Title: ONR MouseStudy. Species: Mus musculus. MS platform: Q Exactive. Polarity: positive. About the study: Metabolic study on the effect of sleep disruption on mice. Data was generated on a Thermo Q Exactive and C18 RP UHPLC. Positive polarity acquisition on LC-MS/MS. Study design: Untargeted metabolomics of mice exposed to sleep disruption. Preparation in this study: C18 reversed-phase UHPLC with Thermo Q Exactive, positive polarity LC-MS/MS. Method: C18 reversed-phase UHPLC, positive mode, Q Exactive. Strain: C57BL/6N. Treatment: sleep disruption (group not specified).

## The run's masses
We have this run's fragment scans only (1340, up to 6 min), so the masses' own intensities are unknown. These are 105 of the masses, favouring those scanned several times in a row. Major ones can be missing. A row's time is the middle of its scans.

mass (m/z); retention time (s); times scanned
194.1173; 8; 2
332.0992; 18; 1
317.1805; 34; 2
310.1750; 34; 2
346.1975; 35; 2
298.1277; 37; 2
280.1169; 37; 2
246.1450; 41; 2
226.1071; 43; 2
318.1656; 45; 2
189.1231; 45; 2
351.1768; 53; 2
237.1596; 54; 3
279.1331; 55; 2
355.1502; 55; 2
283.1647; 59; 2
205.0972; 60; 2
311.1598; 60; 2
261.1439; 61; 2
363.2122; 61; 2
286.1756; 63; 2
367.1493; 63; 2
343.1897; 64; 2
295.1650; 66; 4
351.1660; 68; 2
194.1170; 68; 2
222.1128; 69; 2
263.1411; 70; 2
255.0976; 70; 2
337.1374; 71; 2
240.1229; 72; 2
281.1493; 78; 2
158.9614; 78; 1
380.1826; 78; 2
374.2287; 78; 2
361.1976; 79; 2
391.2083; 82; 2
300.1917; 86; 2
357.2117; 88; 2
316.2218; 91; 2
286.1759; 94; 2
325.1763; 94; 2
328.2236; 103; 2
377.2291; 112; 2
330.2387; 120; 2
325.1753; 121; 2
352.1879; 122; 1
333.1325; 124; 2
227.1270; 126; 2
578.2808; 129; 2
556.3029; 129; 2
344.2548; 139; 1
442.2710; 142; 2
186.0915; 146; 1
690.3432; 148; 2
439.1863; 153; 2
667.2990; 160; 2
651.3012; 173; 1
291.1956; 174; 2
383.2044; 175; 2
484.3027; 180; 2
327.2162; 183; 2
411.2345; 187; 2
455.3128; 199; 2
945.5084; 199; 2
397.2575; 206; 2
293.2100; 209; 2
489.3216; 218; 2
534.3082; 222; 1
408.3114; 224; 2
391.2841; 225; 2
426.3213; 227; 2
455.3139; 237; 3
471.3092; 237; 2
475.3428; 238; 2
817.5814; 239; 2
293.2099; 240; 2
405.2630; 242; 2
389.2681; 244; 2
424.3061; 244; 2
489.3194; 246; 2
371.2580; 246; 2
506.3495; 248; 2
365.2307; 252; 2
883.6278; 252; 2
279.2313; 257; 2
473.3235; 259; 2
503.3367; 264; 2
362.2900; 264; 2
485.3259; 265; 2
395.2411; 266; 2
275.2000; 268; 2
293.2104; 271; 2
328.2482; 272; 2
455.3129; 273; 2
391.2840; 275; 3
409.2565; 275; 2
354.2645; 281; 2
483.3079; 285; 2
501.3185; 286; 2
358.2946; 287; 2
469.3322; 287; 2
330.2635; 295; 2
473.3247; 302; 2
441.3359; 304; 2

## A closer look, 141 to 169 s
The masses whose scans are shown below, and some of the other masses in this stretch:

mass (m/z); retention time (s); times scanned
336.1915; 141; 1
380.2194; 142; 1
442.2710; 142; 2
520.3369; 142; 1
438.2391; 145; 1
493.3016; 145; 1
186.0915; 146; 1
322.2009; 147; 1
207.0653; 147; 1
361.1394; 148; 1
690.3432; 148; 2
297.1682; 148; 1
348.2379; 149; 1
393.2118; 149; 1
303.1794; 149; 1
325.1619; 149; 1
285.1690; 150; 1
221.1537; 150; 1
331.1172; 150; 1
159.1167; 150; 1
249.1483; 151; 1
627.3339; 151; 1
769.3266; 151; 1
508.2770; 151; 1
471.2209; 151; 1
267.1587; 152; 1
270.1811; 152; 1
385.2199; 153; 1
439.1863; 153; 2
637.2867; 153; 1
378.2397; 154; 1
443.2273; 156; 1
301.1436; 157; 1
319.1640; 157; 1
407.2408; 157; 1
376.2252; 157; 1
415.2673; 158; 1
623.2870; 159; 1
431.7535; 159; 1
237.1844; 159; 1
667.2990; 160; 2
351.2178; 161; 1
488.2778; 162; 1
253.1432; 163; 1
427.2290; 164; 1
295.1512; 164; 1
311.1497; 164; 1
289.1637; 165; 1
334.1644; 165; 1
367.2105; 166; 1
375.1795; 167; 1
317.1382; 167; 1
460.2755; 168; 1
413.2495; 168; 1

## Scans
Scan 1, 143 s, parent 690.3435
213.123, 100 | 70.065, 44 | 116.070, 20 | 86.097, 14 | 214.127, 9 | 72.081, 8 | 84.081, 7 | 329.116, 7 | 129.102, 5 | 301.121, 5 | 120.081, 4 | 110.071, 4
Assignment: Low-mass fragments fit 116.070 C5H10NO2+, 86.097 C5H12N+, 84.081 C5H10N+, 72.081 C4H10N+, 70.065 C4H8N+. Commonly read as 70.065 (proline immonium), though other structures fit. No confident formula. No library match.

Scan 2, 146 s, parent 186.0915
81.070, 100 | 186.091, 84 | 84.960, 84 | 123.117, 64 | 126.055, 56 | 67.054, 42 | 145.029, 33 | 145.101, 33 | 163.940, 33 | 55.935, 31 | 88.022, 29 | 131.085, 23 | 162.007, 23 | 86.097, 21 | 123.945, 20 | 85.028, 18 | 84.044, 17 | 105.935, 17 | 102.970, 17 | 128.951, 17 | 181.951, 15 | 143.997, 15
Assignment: Ion formula probably C12H12NO+. This spectrum alone may not be enough to confirm it. Some main peaks are unassigned, so the spectrum may be mixed.

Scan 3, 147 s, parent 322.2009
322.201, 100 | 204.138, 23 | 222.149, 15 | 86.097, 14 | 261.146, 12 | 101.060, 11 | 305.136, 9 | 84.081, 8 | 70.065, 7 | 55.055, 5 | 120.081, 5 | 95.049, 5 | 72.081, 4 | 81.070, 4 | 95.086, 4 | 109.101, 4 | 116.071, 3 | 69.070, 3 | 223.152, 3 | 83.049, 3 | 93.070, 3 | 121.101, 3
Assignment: Ion formula probably C18H28NO4+. Confidence 0.78.

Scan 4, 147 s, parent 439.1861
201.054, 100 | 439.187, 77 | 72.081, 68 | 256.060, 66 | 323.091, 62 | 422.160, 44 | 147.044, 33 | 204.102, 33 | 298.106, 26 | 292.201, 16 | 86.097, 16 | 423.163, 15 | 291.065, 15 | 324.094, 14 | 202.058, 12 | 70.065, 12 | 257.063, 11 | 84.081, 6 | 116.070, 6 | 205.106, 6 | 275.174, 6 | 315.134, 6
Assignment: Precursor loses NH3 to 422.160. Likely formula C24H26N2O6 ([M+H]+, ion C24H27N2O6+). Confidence 0.85.

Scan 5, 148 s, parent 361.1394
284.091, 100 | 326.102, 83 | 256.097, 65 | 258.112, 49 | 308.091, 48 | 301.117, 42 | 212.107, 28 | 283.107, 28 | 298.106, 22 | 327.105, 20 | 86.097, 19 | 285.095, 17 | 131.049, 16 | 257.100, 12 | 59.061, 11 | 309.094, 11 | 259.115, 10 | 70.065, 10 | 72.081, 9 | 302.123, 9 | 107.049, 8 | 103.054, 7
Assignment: Precursor loses H2O + NH3 to 326.102, C2H4O2 to 301.117. Ion formula probably C18H21N2O6+. This spectrum alone may not be enough to confirm it. Confidence 0.72.

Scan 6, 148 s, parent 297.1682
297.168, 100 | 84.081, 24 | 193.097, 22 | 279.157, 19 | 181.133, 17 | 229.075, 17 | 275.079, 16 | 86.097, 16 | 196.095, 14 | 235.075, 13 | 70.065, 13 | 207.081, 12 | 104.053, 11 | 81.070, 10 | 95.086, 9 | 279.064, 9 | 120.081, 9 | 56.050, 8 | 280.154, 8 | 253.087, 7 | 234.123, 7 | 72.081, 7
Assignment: Low-mass fragments fit 95.086 C7H11+, 86.097 C5H12N+, 84.081 C5H10N+, 81.070 C6H9+, 70.065 C4H8N+. Commonly read as 86.097 (leucine or isoleucine immonium), 84.081 (lysine or pipecolate immonium), 70.065 (proline immonium), though other structures fit. No confident formula. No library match.

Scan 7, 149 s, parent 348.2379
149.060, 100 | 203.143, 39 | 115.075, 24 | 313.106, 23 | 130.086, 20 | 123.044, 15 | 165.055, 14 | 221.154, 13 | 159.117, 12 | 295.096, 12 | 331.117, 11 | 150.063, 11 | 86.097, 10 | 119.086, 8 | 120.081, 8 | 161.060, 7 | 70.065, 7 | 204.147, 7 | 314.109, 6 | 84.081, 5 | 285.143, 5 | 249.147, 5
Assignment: Low-mass fragments fit 120.081 C8H10N+, 119.086 C9H11+, 86.097 C5H12N+, 84.081 C5H10N+, 70.065 C4H8N+. Formula candidates: C17H34NO6+ 0.32. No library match.

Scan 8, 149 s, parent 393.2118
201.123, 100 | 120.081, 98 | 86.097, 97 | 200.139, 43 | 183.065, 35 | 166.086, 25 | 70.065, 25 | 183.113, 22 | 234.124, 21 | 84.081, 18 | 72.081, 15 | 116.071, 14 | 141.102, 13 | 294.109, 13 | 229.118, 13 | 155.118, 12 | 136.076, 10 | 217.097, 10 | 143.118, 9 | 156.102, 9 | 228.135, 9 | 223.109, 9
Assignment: [M+H]+ of C19H28N4O5; a weak lead is Asn-Ile-Phe, CCC(C)C(NC(=O)C(N)CC(N)=O)C(=O)NC(Cc1ccccc1)C(=O)O or something close to it. Confidence 0.51. Likely class: Polypeptides.

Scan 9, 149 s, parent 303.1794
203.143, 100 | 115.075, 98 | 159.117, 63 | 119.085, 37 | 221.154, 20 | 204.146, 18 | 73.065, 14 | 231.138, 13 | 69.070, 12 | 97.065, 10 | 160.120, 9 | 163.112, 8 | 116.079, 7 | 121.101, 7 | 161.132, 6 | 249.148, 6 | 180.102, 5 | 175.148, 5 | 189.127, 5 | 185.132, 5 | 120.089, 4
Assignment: Likely formula C15H26O6 ([M+H]+, ion C15H27O6+). Confidence 0.75.

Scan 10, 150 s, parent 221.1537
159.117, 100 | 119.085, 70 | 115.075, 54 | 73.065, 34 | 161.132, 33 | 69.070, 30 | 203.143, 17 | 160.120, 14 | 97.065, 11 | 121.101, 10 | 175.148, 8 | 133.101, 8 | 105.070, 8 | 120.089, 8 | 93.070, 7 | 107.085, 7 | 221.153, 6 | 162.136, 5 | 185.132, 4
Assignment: Precursor loses H2O to 203.143, C2H4O2 to 161.132. Likely formula C14H20O2 ([M+H]+, ion C14H21O2+). Confidence 0.90.

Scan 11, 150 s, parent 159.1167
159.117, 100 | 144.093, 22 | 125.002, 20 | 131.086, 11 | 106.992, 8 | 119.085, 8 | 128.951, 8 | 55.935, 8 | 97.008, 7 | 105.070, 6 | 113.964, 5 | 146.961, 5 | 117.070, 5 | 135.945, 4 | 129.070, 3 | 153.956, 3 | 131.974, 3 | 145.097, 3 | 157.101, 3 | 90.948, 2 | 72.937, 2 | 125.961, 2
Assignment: Precursor loses C2H4 to 131.086, C3H6 to 117.070. Ion formula probably C12H15+.

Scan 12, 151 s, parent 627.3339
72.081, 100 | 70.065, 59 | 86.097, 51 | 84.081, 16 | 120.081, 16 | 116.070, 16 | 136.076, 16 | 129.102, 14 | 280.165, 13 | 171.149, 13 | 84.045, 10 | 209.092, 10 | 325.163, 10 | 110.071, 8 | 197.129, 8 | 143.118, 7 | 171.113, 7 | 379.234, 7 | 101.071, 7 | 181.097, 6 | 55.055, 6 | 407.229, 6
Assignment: Ion formula probably C28H47N6O10+. Another ion of the same compound would help confirm this. Confidence 0.82.

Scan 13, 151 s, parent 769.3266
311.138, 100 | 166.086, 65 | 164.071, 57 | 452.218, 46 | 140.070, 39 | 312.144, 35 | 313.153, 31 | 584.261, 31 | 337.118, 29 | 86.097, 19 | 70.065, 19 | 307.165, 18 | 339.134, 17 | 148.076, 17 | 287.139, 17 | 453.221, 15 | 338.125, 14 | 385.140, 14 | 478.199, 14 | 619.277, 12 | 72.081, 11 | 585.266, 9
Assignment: Low-mass fragments fit 86.097 C5H12N+, 72.081 C4H10N+, 70.065 C4H8N+. Commonly read as 86.097 (leucine or isoleucine immonium), 70.065 (proline immonium), though other structures fit. No confident formula. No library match.

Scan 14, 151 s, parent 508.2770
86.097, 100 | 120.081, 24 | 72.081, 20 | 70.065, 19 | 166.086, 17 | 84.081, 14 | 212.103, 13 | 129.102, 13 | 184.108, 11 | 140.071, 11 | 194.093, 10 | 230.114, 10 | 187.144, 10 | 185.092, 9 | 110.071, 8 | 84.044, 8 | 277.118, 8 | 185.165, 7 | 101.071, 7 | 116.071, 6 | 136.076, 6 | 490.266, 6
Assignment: Likely formula C24H37N5O7 ([M+H]+, ion C24H38N5O7+). Confidence 0.89. Likely class: Polypeptides. A better scan would help confirm this.
Candidates for C24H37N5O7 [M+H]+, with the chance of each: CC(C)CC(NC(=O)C(NC(=O)C(N)CCC(N)=O)C(C)O)C(=O)NC(Cc1ccccc1)C(=O)O (in silico) 0.15 | none of these 0.85

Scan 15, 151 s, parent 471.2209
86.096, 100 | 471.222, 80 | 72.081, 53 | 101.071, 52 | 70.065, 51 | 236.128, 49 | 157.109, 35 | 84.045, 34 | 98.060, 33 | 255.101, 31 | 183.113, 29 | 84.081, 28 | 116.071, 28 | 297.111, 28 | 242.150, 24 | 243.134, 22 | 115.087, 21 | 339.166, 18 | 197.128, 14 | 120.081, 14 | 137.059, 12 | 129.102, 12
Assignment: Low-mass fragments fit 101.071 C4H9N2O+, 86.096 C5H12N+, 84.045 C4H6NO+, 72.081 C4H10N+, 70.065 C4H8N+. Commonly read as 86.096 (leucine or isoleucine immonium), 84.045 (glutamate or glutamine fragment), 70.065 (proline immonium), though other structures fit. No confident formula. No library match.

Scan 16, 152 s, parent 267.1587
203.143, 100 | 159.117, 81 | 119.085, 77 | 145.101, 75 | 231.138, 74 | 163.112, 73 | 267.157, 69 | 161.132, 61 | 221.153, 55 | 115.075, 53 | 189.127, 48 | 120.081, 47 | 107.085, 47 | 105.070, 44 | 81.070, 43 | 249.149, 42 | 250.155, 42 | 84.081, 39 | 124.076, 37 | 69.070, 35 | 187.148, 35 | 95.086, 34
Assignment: Comes out with scan 9, and the two masses fit one molecule, C15H26O6, as [M+H]+ there and [M+H-2H2O]+ here. Going by this scan only: Precursor loses H2O to 249.149, 2 H2O to 231.138, CH2O2 to 221.153, CH2O2 + H2O to 203.143. Low-mass fragments fit 163.112 C11H15O+, 161.132 C12H17+, 159.117 C12H15+, 145.101 C11H13+, 119.085 C9H11+. No confident formula. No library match.

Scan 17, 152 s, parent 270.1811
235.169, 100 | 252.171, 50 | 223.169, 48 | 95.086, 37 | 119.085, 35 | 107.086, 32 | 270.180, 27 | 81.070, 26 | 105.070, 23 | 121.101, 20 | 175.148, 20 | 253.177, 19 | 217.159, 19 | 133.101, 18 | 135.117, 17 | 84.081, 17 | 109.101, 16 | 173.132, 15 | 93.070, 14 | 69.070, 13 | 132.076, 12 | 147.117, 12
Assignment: Precursor loses H2O to 252.171. Likely formula C13H23N3O3 ([M+H]+, ion C13H24N3O3+). A better scan would help confirm this. Confidence 0.76.

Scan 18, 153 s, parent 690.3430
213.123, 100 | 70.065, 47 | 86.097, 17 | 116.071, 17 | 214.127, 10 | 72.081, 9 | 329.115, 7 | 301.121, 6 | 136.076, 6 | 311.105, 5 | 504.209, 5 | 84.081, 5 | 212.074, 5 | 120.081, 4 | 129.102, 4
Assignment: Low-mass fragments fit 136.076 C8H10NO+, 116.071 C5H10NO2+, 86.097 C5H12N+, 72.081 C4H10N+, 70.065 C4H8N+. Commonly read as 86.097 (leucine or isoleucine immonium), 70.065 (proline immonium), though other structures fit. No confident formula. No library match.

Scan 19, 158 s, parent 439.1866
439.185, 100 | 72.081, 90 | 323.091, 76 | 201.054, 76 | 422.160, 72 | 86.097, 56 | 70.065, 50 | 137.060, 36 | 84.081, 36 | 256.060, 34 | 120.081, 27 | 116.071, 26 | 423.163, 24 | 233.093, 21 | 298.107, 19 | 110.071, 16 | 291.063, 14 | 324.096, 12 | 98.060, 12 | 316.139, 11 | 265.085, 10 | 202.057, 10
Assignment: Precursor loses NH3 to 422.160. Likely formula C24H26N2O6 ([M+H]+, ion C24H27N2O6+). A better scan would help confirm this. Confidence 0.79.

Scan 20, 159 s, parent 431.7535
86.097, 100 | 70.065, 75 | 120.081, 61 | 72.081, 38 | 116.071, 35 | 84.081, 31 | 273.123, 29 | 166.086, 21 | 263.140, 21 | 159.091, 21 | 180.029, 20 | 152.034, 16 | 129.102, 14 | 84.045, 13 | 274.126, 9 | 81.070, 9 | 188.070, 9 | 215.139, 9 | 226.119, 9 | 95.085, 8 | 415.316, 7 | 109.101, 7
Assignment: Low-mass fragments fit 120.081 C8H10N+, 116.071 C5H10NO2+, 86.097 C5H12N+, 72.081 C4H10N+, 70.065 C4H8N+. Commonly read as 120.081 (phenylalanine immonium), 86.097 (leucine or isoleucine immonium), 70.065 (proline immonium), though other structures fit. No confident formula. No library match.

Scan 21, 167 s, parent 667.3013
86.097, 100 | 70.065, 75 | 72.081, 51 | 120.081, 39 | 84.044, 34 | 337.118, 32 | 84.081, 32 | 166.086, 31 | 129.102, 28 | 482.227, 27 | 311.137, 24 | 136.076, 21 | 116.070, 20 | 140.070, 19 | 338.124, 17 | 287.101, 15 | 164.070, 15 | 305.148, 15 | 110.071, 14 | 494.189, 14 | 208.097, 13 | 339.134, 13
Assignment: Low-mass fragments fit 120.081 C8H10N+, 86.097 C5H12N+, 84.044 C4H6NO+, 72.081 C4H10N+, 70.065 C4H8N+. Commonly read as 120.081 (phenylalanine immonium), 86.097 (leucine or isoleucine immonium), 84.044 (glutamate or glutamine fragment), though other structures fit. No confident formula. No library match.

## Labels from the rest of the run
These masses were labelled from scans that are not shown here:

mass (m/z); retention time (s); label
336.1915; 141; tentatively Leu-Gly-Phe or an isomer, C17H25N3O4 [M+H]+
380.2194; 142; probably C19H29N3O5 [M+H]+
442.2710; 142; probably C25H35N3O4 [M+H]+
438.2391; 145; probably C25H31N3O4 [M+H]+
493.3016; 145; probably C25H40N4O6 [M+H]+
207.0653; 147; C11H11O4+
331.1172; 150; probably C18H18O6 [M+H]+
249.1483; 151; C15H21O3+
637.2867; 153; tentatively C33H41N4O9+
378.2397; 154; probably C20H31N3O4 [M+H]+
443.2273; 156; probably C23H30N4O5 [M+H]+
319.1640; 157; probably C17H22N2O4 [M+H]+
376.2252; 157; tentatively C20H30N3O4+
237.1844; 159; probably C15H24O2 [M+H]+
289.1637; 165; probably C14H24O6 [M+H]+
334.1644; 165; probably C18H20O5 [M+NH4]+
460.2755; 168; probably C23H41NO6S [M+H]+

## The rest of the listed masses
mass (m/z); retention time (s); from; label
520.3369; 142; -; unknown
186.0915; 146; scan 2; tentatively C12H12NO+ (the spectrum may be mixed)
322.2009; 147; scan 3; tentatively C18H28NO4+
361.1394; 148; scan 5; tentatively C18H21N2O6+
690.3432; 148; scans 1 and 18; unknown
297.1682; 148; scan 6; unknown
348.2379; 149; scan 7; unknown
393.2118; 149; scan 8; tentatively Asn-Ile-Phe or an isomer, C19H28N4O5 [M+H]+
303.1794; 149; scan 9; probably C15H26O6 [M+H]+
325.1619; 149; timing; probably [M+Na]+ of the molecule that gives 303.1794 (C15H26O6)
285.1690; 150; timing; probably [M+H-H2O]+ of the molecule that gives 303.1794 (C15H26O6)
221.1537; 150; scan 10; probably C14H20O2 [M+H]+
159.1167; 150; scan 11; tentatively C12H15+
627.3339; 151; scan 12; tentatively C28H47N6O10+
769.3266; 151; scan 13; unknown
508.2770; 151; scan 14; probably C24H37N5O7 [M+H]+
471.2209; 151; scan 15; unknown
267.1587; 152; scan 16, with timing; probably [M+H-2H2O]+ of the molecule that gives 303.1794 (C15H26O6)
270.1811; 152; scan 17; probably C13H23N3O3 [M+H]+
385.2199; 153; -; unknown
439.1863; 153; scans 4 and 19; probably C24H26N2O6 [M+H]+
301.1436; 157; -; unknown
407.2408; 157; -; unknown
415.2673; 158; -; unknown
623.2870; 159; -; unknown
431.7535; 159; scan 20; unknown
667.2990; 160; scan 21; unknown
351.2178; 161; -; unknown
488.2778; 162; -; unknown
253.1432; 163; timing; probably [M+H-2H2O]+ of the molecule that gives 289.1637 (C14H24O6)
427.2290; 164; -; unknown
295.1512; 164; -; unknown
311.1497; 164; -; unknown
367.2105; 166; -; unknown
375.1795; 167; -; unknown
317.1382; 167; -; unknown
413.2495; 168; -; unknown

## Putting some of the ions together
- At 149 s, 4 masses probably come from one molecule, C15H26O6: 303.1794 [M+H]+, 325.1619 [M+Na]+, 285.1690 [M+H-H2O]+ and 267.1587 [M+H-2H2O]+.
- At 165 s, 2 masses probably come from one molecule, C14H24O6: 289.1637 [M+H]+ and 253.1432 [M+H-2H2O]+.